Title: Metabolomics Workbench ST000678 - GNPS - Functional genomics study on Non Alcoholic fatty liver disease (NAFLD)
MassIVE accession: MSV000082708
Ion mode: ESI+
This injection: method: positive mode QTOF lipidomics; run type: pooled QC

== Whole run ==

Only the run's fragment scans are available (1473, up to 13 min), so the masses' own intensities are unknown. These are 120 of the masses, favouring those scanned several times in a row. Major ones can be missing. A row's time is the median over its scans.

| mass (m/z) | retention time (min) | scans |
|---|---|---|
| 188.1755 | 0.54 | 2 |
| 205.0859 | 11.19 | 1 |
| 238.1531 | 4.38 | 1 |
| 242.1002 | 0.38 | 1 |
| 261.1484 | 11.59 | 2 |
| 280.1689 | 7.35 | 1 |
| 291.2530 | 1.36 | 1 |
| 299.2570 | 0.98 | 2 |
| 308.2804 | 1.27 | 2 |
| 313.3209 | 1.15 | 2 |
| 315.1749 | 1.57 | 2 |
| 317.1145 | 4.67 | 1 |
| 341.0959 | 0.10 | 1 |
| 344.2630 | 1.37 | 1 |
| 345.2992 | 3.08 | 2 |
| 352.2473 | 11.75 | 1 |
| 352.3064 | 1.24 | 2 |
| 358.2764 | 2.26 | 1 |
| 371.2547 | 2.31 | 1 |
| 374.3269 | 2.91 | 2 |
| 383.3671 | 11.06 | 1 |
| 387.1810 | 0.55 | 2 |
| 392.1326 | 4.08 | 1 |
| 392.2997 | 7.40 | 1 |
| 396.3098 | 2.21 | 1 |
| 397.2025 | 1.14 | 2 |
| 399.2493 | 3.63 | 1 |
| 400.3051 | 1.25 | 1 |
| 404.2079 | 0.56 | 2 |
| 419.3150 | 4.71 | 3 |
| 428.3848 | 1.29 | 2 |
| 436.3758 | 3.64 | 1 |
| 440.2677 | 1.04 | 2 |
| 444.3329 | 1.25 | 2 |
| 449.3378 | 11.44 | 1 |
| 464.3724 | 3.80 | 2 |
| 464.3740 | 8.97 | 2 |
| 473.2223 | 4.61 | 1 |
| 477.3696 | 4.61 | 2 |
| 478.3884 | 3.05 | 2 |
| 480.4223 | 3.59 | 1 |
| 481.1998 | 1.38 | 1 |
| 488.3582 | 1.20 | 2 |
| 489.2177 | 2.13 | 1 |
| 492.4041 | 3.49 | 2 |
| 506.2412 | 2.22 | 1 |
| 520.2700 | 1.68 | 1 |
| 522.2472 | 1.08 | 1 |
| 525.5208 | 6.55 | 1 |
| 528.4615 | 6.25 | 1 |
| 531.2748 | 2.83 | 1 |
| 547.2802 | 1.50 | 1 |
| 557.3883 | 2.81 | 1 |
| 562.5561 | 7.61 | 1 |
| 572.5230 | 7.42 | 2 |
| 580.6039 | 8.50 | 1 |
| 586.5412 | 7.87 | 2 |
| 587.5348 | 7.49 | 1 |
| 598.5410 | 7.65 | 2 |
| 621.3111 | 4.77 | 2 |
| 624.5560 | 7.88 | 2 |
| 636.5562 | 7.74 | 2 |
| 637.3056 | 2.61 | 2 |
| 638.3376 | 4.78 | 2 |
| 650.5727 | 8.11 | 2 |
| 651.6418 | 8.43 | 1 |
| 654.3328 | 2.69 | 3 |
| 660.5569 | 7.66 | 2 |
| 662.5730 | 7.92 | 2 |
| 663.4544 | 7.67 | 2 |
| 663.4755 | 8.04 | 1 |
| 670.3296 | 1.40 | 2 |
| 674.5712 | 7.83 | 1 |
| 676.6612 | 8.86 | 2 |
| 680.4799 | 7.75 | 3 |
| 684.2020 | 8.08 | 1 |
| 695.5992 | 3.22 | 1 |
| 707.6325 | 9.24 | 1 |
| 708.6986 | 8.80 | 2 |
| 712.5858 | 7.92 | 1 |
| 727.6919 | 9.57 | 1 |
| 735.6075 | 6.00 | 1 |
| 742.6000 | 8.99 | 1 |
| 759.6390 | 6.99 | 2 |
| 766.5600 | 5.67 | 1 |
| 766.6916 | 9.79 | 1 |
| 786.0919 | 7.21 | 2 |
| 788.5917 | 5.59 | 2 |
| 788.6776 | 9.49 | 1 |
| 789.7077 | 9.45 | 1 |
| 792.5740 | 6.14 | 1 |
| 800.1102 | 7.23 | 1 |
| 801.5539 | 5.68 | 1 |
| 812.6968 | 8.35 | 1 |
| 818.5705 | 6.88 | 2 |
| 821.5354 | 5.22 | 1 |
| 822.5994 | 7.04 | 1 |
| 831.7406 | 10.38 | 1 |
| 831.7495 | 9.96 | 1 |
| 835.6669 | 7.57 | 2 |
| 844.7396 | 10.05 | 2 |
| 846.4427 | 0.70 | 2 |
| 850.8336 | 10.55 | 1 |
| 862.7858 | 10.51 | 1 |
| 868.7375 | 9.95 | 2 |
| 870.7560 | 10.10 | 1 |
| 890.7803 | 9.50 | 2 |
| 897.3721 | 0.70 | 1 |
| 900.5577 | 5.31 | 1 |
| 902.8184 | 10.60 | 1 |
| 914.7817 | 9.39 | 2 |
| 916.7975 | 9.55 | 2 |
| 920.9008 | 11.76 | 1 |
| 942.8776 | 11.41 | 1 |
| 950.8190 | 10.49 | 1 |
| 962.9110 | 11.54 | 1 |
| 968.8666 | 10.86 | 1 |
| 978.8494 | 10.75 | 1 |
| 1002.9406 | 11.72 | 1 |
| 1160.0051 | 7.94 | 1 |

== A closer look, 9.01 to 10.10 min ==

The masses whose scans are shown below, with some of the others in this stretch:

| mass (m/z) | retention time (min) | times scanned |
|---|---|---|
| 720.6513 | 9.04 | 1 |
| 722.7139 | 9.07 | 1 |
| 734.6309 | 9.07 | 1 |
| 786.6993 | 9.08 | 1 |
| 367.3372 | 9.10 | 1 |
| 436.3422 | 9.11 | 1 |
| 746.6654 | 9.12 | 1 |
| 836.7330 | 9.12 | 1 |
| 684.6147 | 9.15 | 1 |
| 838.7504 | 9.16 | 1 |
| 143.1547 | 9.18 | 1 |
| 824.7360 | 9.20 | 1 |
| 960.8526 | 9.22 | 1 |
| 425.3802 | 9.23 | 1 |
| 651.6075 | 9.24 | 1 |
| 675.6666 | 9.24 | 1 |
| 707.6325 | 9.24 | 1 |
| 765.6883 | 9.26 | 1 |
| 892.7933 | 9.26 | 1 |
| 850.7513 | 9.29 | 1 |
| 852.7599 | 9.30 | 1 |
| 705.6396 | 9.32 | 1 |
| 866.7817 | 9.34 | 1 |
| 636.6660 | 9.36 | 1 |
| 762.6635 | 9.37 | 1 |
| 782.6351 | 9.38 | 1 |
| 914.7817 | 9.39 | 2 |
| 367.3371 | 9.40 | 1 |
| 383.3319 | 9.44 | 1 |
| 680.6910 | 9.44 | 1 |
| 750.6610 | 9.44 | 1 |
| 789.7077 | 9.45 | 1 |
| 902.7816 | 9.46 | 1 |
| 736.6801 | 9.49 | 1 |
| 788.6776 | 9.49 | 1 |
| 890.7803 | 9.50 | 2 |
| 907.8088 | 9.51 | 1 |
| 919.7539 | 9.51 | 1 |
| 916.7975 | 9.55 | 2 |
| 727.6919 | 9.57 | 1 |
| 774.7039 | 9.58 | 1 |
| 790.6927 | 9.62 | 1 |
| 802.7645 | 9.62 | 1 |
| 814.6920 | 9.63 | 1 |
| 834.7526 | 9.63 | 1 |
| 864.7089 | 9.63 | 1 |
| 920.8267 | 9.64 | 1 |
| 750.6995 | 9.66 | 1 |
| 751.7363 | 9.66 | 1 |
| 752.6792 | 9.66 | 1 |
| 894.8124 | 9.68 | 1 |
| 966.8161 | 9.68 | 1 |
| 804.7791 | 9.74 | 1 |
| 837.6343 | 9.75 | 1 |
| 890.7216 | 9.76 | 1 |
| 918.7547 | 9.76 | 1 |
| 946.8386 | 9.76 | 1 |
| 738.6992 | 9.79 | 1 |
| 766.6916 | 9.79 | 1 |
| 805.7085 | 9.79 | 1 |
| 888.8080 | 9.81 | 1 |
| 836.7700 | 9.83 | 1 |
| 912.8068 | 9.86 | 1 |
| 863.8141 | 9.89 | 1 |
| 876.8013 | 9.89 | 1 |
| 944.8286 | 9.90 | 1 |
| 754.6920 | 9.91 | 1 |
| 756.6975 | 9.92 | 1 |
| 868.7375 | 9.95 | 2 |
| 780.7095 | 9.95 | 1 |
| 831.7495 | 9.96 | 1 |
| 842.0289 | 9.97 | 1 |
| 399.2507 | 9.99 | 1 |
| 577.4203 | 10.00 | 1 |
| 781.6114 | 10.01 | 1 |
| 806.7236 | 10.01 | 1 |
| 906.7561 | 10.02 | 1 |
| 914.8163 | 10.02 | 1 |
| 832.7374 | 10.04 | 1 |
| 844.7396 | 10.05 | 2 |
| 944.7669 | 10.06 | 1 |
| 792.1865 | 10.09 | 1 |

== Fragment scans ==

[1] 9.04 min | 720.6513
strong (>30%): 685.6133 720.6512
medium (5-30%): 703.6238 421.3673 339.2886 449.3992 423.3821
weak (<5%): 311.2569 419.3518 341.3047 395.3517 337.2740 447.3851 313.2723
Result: Tentative composition C45H86NO5+.
Annotated peaks: 311.2569 C19H35O3+; 339.2886 C21H39O3+; 341.3047 C21H41O3+; 419.3518 C27H47O3+; 421.3673 C27H49O3+; 423.3821 C27H51O3+; 449.3992 C29H53O3+; 685.6133 C45H81O4+ (loss of H2O + NH3); 703.6238 C45H83O5+ (loss of NH3); 720.6512 C45H86NO5+ precursor

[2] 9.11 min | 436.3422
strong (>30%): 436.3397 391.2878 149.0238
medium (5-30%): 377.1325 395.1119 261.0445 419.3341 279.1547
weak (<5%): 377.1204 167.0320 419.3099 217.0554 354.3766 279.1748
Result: Tentative composition C26H46NO4+. This spectrum alone may not be enough to confirm it.

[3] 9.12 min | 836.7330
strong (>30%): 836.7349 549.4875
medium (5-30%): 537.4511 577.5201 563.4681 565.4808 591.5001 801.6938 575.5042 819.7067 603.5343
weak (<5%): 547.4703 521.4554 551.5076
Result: C51H98NO7+; most likely C51H94O7 as [M+NH4]+. No structure assigned. Class: Glycerolipids.
Annotated peaks: 521.4554 C33H61O4+; 537.4511 C33H61O5+; 547.4703 C35H63O4+; 549.4875 C35H65O4+; 563.4681 C35H63O5+; 565.4808 C35H65O5+; 575.5042 C37H67O4+; 577.5201 C37H69O4+; 591.5001 C37H67O5+; 603.5343 C39H71O4+; 801.6938 C51H93O6+ (loss of H2O + NH3); 819.7067 C51H95O7+ (loss of NH3); 836.7349 C51H98NO7+ precursor

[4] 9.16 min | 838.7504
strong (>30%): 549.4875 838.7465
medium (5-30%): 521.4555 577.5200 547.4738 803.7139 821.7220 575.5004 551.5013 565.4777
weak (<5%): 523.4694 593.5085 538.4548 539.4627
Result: C51H100NO7+; most likely C51H96O7 as [M+NH4]+. No structure assigned.
Annotated peaks: 521.4555 C33H61O4+; 523.4694 C33H63O4+; 549.4875 C35H65O4+; 551.5013 C35H67O4+; 577.5200 C37H69O4+; 803.7139 C51H95O6+ (loss of H2O + NH3); 821.7220 C51H97O7+ (loss of NH3); 838.7465 C51H100NO7+ precursor

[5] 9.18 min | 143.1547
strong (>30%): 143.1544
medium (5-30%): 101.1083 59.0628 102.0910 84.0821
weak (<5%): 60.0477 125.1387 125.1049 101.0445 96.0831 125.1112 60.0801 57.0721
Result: Tentative composition C8H19N2+. This scan alone may not settle the call.

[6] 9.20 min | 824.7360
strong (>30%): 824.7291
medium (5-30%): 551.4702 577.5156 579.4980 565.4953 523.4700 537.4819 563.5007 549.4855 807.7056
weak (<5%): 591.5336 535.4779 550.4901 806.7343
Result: The ion is C50H98NO7+.
Annotated peaks: 523.4700 C33H63O4+; 549.4855 C35H65O4+; 563.5007 C36H67O4+; 577.5156 C37H69O4+; 579.4980 C36H67O5+; 591.5336 C38H71O4+; 807.7056 C50H95O7+ (loss of NH3); 824.7291 C50H98NO7+ precursor

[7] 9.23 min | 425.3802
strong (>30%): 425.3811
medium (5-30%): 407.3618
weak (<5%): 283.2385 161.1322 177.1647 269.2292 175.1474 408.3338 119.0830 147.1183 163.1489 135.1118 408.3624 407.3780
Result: By mass alone: 163.1489 C12H19+, 161.1322 C12H17+, 135.1118 C5H15N2O2+. Formula: undetermined. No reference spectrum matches.

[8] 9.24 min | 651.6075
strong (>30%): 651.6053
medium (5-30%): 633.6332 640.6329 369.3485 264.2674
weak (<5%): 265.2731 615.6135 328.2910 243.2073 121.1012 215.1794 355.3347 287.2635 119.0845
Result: Tentative composition C45H79O2+.

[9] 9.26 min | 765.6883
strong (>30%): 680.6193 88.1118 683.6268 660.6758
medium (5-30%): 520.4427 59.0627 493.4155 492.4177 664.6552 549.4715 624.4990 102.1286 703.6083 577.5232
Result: Tentative composition C50H89N2O3+. This ion alone may not settle the call.
Annotated peaks: 88.1118 C5H14N+; 102.1286 C6H16N+; 492.4177 C34H54NO+; 493.4155 C33H53N2O+; 577.5232 C40H67NO+•; 680.6193 C45H80N2O2+•; 683.6268 C48H79N2+

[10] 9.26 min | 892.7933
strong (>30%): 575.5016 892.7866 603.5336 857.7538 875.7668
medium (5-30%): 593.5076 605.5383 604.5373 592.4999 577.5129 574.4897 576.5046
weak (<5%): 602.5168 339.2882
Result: Neutral losses: NH3 to 875.7668, H2O + NH3 to 857.7538. Formula: undetermined. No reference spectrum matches.

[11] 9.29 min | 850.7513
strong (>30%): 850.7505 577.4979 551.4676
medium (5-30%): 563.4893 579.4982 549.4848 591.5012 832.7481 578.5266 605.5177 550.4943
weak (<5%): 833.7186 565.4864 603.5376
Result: Tentative composition C52H100NO7+. Class: Glycerolipids.
Annotated peaks: 549.4848 C35H65O4+; 551.4676 C34H63O5+; 563.4893 C32H67O7+; 579.4982 C36H67O5+; 591.5012 C37H67O5+; 603.5376 C39H71O4+; 833.7186 C52H97O7+ (loss of NH3); 850.7505 C52H100NO7+ precursor

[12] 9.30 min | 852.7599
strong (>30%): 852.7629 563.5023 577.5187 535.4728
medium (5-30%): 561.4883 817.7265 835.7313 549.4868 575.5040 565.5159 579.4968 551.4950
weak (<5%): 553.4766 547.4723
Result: Tentative composition C52H102NO7+.
Annotated peaks: 535.4728 C34H63O4+; 549.4868 C35H65O4+; 563.5023 C36H67O4+; 565.5159 C36H69O4+; 577.5187 C37H69O4+; 579.4968 C36H67O5+; 817.7265 C52H97O6+ (loss of H2O + NH3); 852.7629 C52H102NO7+ precursor

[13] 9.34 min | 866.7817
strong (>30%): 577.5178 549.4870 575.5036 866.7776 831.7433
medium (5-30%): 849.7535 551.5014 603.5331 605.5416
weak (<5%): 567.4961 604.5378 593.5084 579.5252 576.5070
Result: C53H104NO7+; most likely C53H100O7 as [M+NH4]+. No structure assigned. Class: Glycerolipids.
Annotated peaks: 549.4870 C35H65O4+; 551.5014 C35H67O4+; 567.4961 C35H67O5+; 577.5178 C37H69O4+; 831.7433 C53H99O6+ (loss of H2O + NH3); 849.7535 C53H101O7+ (loss of NH3); 866.7776 C53H104NO7+ precursor

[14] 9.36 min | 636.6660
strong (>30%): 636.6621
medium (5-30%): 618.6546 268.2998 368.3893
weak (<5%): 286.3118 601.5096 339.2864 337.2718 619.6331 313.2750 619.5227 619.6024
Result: Tentatively N-[(2S,3R)-3-hydroxyoctadecan-2-yl]tetracosanamide, CCCCCCCCCCCCCCCCCCCCCCCC(=O)NC(C)C(O)CCCCCCCCCCCCCCC or a related isomer (C42H85NO2, [M+H]+).
Annotated peaks: 268.2998 C18H38N+; 286.3118 C18H40NO+; 368.3893 C24H50NO+; 618.6546 C42H84NO+ (loss of H2O); 636.6621 C42H86NO2+ precursor

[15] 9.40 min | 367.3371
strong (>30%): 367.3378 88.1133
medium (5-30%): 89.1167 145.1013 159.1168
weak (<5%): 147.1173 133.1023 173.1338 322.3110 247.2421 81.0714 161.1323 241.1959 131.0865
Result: By mass alone: 159.1168 C12H15+, 147.1173 C11H15+, 145.1013 C11H13+. Formula: undetermined. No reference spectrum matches.

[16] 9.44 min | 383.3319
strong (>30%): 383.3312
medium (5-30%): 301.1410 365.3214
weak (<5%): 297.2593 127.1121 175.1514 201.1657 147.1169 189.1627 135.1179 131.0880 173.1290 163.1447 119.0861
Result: Tentative composition C27H43O+.

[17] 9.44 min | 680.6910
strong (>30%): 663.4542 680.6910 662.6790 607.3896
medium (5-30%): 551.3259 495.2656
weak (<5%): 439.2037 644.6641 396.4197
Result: The ion is C44H90NO3+. Much of the strong signal is not assigned to this ion.

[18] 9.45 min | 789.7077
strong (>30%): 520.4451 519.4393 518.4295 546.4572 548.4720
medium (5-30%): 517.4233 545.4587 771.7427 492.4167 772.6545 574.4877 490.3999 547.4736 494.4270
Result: The ion is C49H93N2O5+. This ion alone may not settle the call.

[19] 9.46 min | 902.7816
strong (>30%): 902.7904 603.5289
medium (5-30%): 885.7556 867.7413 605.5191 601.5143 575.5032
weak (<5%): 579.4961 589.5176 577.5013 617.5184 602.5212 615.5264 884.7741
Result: Neutral losses: NH3 to 885.7556, H2O + NH3 to 867.7413. Formula: undetermined. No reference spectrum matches.

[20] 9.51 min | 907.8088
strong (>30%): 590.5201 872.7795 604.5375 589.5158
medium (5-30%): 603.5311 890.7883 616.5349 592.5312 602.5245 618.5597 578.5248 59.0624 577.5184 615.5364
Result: Tentative composition C55H107N2O7+. This ion alone may not settle the call.
Annotated peaks: 577.5184 C37H69O4+; 592.5312 C37H70NO4+; 618.5597 C40H74O4+•

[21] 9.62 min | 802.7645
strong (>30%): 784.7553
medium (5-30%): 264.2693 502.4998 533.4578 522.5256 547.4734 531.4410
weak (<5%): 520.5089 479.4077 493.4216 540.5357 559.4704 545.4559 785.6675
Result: C52H100NO4+; most likely C52H99NO4 as [M+H]+. No structure assigned.
Annotated peaks: 264.2693 C18H34N+; 479.4077 C30H55O4+; 502.4998 C34H64NO+; 520.5089 C34H66NO2+; 522.5256 C34H68NO2+; 533.4578 C34H61O4+; 547.4734 C35H63O4+; 784.7553 C52H98NO3+ (loss of H2O)
Structure candidates for C52H99NO4 [M+H]+, most likely first: CCCCCCCCC=CCCCCCCCC(=O)OCC(NC(=O)CCCCCCCCCCCCCCC)C(O)C=CCCCCCCCCCCCCC (37%); CCCCCCCCC=CCCCCCCCC(=O)NC(COC(=O)CCCCCCCCCCCCCCC)C(O)C=CCCCCCCCCCCCCC (6%); not listed (57%)

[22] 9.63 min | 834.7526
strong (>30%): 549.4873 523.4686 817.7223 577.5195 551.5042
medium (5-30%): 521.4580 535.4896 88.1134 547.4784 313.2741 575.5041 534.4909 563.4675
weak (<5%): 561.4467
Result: Tentative composition C52H100NO6+. This scan alone may not settle the call.
Annotated peaks: 313.2741 C19H37O3+; 521.4580 C33H61O4+; 549.4873 C35H65O4+; 551.5042 C35H67O4+; 563.4675 C35H63O5+; 575.5041 C37H67O4+; 577.5195 C37H69O4+

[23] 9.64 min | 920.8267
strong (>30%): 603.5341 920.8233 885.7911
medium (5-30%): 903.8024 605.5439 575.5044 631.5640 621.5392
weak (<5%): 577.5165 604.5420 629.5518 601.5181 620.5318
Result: Tentative composition C57H110NO7+.
Annotated peaks: 575.5044 C37H67O4+; 603.5341 C39H71O4+; 631.5640 C41H75O4+; 885.7911 C57H105O6+ (loss of H2O + NH3); 903.8024 C57H107O7+ (loss of NH3); 920.8233 C57H110NO7+ precursor

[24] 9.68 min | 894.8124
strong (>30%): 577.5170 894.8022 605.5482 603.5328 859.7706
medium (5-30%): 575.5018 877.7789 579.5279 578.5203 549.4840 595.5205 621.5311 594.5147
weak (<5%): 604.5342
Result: Neutral losses: H2O + NH3 to 859.7706. Formula: undetermined. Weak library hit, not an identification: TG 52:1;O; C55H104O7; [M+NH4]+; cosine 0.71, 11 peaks.

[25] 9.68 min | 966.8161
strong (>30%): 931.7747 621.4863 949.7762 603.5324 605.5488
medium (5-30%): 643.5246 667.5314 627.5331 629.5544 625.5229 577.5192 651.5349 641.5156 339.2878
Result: Tentative composition C59H109NNaO7+. This ion alone may not settle the call.
Annotated peaks: 621.4863 C39H66NaO4+; 641.5156 C41H69O5+; 643.5246 C39H72NaO5+; 651.5349 C41H72NaO4+

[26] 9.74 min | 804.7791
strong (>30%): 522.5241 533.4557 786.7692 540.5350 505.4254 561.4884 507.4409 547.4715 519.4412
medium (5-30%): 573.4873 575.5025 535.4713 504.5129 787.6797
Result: Tentative composition C52H102NO4+.

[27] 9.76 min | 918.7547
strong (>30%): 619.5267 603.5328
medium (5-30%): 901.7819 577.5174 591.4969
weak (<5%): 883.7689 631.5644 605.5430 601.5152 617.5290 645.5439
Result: C59H100NO6+; most likely C59H96O6 as [M+NH4]+. No structure assigned.
Annotated peaks: 577.5174 C37H69O4+; 591.4969 C37H67O5+; 603.5328 C39H71O4+; 619.5267 C39H71O5+

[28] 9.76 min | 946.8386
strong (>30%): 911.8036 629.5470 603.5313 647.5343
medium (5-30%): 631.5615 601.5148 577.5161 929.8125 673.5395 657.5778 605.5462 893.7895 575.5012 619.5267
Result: Tentative composition C59H112NO7+.
Annotated peaks: 575.5012 C37H67O4+; 577.5161 C37H69O4+; 603.5313 C39H71O4+; 619.5267 C39H71O5+; 629.5470 C41H73O4+; 657.5778 C43H77O4+; 911.8036 C59H107O6+ (loss of H2O + NH3); 929.8125 C59H109O7+ (loss of NH3)

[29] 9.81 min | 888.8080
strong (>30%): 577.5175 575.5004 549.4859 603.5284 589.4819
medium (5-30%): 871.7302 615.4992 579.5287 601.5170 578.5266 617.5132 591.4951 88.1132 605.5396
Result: Tentative composition C56H106NO6+. This scan alone may not settle the call.
Annotated peaks: 549.4859 C35H65O4+; 575.5004 C37H67O4+; 577.5175 C37H69O4+; 589.4819 C37H65O5+; 591.4951 C37H67O5+; 601.5170 C39H69O4+; 617.5132 C39H69O5+

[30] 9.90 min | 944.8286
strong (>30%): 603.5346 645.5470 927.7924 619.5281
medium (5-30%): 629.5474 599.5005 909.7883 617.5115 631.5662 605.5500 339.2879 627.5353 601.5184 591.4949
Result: C59H110NO7+; most likely C59H106O7 as [M+NH4]+. No structure assigned. Class: Glycerolipids.
Annotated peaks: 339.2879 C21H39O3+; 591.4949 C37H67O5+; 599.5005 C39H67O4+; 601.5184 C39H69O4+; 603.5346 C39H71O4+; 605.5500 C39H73O4+; 617.5115 C39H69O5+; 619.5281 C39H71O5+; 627.5353 C41H71O4+; 629.5474 C41H73O4+; 631.5662 C41H75O4+; 645.5470 C41H73O5+; 909.7883 C59H105O6+ (loss of H2O + NH3)

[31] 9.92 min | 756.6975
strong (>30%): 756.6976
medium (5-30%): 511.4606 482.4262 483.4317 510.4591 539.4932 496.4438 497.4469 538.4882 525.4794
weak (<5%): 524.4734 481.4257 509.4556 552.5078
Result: Tentative composition C46H92NO6+. The selected precursor is its M+2 isotope peak.

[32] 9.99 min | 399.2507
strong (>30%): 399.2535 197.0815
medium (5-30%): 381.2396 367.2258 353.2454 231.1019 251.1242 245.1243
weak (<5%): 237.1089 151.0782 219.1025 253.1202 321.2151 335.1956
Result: Tentative composition C25H35O4+. This scan alone may not settle the call.
Annotated peaks: 197.0815 C10H13O4+; 219.1025 C13H15O3+; 231.1019 C14H15O3+; 353.2454 C24H33O2+ (loss of CH2O2); 367.2258 C24H31O3+ (loss of CH4O); 399.2535 C25H35O4+ precursor
Structure candidates for C25H36O5 [M+H-H2O]+, most likely first: manoalide, CC(=CCCC1=CCC(C2=CC(=O)OC2O)OC1O)CCC1=C(C)CCCC1(C)C (16%); not listed (84%)

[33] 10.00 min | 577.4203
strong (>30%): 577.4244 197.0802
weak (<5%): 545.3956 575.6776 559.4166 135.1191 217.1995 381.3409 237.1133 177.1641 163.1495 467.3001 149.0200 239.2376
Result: Neutral losses: CH4O to 545.3956. Formula candidates: C33H57N2O6+, score 0.12. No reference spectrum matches.

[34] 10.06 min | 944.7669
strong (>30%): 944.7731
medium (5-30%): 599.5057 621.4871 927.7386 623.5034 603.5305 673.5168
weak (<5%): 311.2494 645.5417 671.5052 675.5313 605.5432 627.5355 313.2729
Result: Tentative composition C61H102NO6+.
Annotated peaks: 313.2729 C19H37O3+; 621.4871 C41H65O4+; 623.5034 C41H67O4+; 627.5355 C41H71O4+; 645.5417 C41H73O5+; 671.5052 C45H67O4+; 673.5168 C45H69O4+; 675.5313 C45H71O4+; 927.7386 C61H99O6+ (loss of NH3); 944.7731 C61H102NO6+ precursor

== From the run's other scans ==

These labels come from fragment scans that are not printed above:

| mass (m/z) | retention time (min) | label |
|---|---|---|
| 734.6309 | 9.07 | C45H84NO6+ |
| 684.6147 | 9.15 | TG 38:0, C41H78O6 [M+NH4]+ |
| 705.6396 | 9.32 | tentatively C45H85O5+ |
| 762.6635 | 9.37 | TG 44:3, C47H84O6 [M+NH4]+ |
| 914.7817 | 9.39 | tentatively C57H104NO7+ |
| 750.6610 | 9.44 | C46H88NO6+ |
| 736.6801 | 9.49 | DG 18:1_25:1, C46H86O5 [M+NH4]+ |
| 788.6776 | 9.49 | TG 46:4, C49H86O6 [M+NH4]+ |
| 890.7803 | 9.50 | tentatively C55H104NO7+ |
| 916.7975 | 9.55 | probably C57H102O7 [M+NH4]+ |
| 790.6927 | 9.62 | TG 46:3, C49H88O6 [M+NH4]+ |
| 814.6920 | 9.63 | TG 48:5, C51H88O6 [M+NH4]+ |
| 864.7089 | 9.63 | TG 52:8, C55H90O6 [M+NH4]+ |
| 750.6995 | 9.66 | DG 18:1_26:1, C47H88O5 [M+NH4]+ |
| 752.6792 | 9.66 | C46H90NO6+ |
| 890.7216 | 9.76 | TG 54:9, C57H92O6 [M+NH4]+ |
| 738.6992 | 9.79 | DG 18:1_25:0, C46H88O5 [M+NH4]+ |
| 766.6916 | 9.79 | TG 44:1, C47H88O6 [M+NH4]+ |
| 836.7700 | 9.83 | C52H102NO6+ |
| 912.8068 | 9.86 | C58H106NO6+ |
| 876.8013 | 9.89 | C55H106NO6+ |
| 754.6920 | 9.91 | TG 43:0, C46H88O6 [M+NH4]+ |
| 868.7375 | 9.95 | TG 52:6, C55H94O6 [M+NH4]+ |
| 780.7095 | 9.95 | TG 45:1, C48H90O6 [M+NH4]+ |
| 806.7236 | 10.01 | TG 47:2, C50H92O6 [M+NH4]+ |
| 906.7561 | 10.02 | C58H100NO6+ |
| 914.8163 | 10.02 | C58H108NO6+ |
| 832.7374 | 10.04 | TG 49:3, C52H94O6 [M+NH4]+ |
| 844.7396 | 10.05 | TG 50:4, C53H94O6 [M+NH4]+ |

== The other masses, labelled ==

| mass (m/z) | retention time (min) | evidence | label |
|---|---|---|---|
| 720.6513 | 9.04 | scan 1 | tentatively C45H86NO5+ |
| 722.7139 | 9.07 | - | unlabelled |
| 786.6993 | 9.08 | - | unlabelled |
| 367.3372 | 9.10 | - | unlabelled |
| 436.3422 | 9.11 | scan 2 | tentatively C26H46NO4+ |
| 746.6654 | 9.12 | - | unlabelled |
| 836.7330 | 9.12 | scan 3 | probably C51H94O7 [M+NH4]+ |
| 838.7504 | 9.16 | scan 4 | probably C51H96O7 [M+NH4]+ |
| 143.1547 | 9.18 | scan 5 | tentatively C8H19N2+ |
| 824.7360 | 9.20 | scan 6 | C50H98NO7+ |
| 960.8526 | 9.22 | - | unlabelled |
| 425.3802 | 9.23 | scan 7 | unlabelled |
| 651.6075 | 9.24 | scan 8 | tentatively C45H79O2+ |
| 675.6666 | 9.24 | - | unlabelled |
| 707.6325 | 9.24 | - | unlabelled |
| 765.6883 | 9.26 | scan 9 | tentatively C50H89N2O3+ |
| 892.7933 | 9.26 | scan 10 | unlabelled |
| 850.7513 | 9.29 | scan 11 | tentatively C52H100NO7+ |
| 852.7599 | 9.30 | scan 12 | tentatively C52H102NO7+ |
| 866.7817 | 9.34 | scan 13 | probably C53H100O7 [M+NH4]+ |
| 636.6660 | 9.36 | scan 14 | tentatively N-[(2S,3R)-3-hydroxyoctadecan-2-yl]tetracosanamide or an isomer, C42H85NO2 [M+H]+ |
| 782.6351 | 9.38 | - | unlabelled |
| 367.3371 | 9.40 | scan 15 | unlabelled |
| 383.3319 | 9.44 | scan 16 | tentatively C27H43O+ |
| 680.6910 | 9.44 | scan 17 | probably C44H90NO3+ (the spectrum may be mixed) |
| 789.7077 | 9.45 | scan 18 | probably C49H93N2O5+ |
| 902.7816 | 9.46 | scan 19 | unlabelled |
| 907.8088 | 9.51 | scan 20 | tentatively C55H107N2O7+ |
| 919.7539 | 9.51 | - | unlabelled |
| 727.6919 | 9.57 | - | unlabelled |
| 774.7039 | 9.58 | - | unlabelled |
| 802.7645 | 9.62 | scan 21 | probably C52H99NO4 [M+H]+ |
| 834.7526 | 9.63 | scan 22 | tentatively C52H100NO6+ |
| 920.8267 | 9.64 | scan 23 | tentatively C57H110NO7+ |
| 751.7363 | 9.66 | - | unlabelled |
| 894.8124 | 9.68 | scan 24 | unlabelled |
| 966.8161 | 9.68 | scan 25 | tentatively C59H109NNaO7+ |
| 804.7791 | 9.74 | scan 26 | tentatively C52H102NO4+ |
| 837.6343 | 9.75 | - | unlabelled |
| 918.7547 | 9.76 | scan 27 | probably C59H96O6 [M+NH4]+ |
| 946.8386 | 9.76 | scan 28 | tentatively C59H112NO7+ |
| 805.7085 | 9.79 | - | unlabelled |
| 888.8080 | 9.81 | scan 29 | tentatively C56H106NO6+ |
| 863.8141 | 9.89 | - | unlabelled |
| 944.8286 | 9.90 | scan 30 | probably C59H106O7 [M+NH4]+ |
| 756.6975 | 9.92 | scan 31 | perhaps an isotope peak of C46H92NO6+ |
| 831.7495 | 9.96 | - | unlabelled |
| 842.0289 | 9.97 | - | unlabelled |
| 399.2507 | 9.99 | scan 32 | tentatively C25H35O4+ |
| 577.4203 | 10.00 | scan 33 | unlabelled |
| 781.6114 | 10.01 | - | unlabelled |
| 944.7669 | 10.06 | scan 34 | tentatively C61H102NO6+ |
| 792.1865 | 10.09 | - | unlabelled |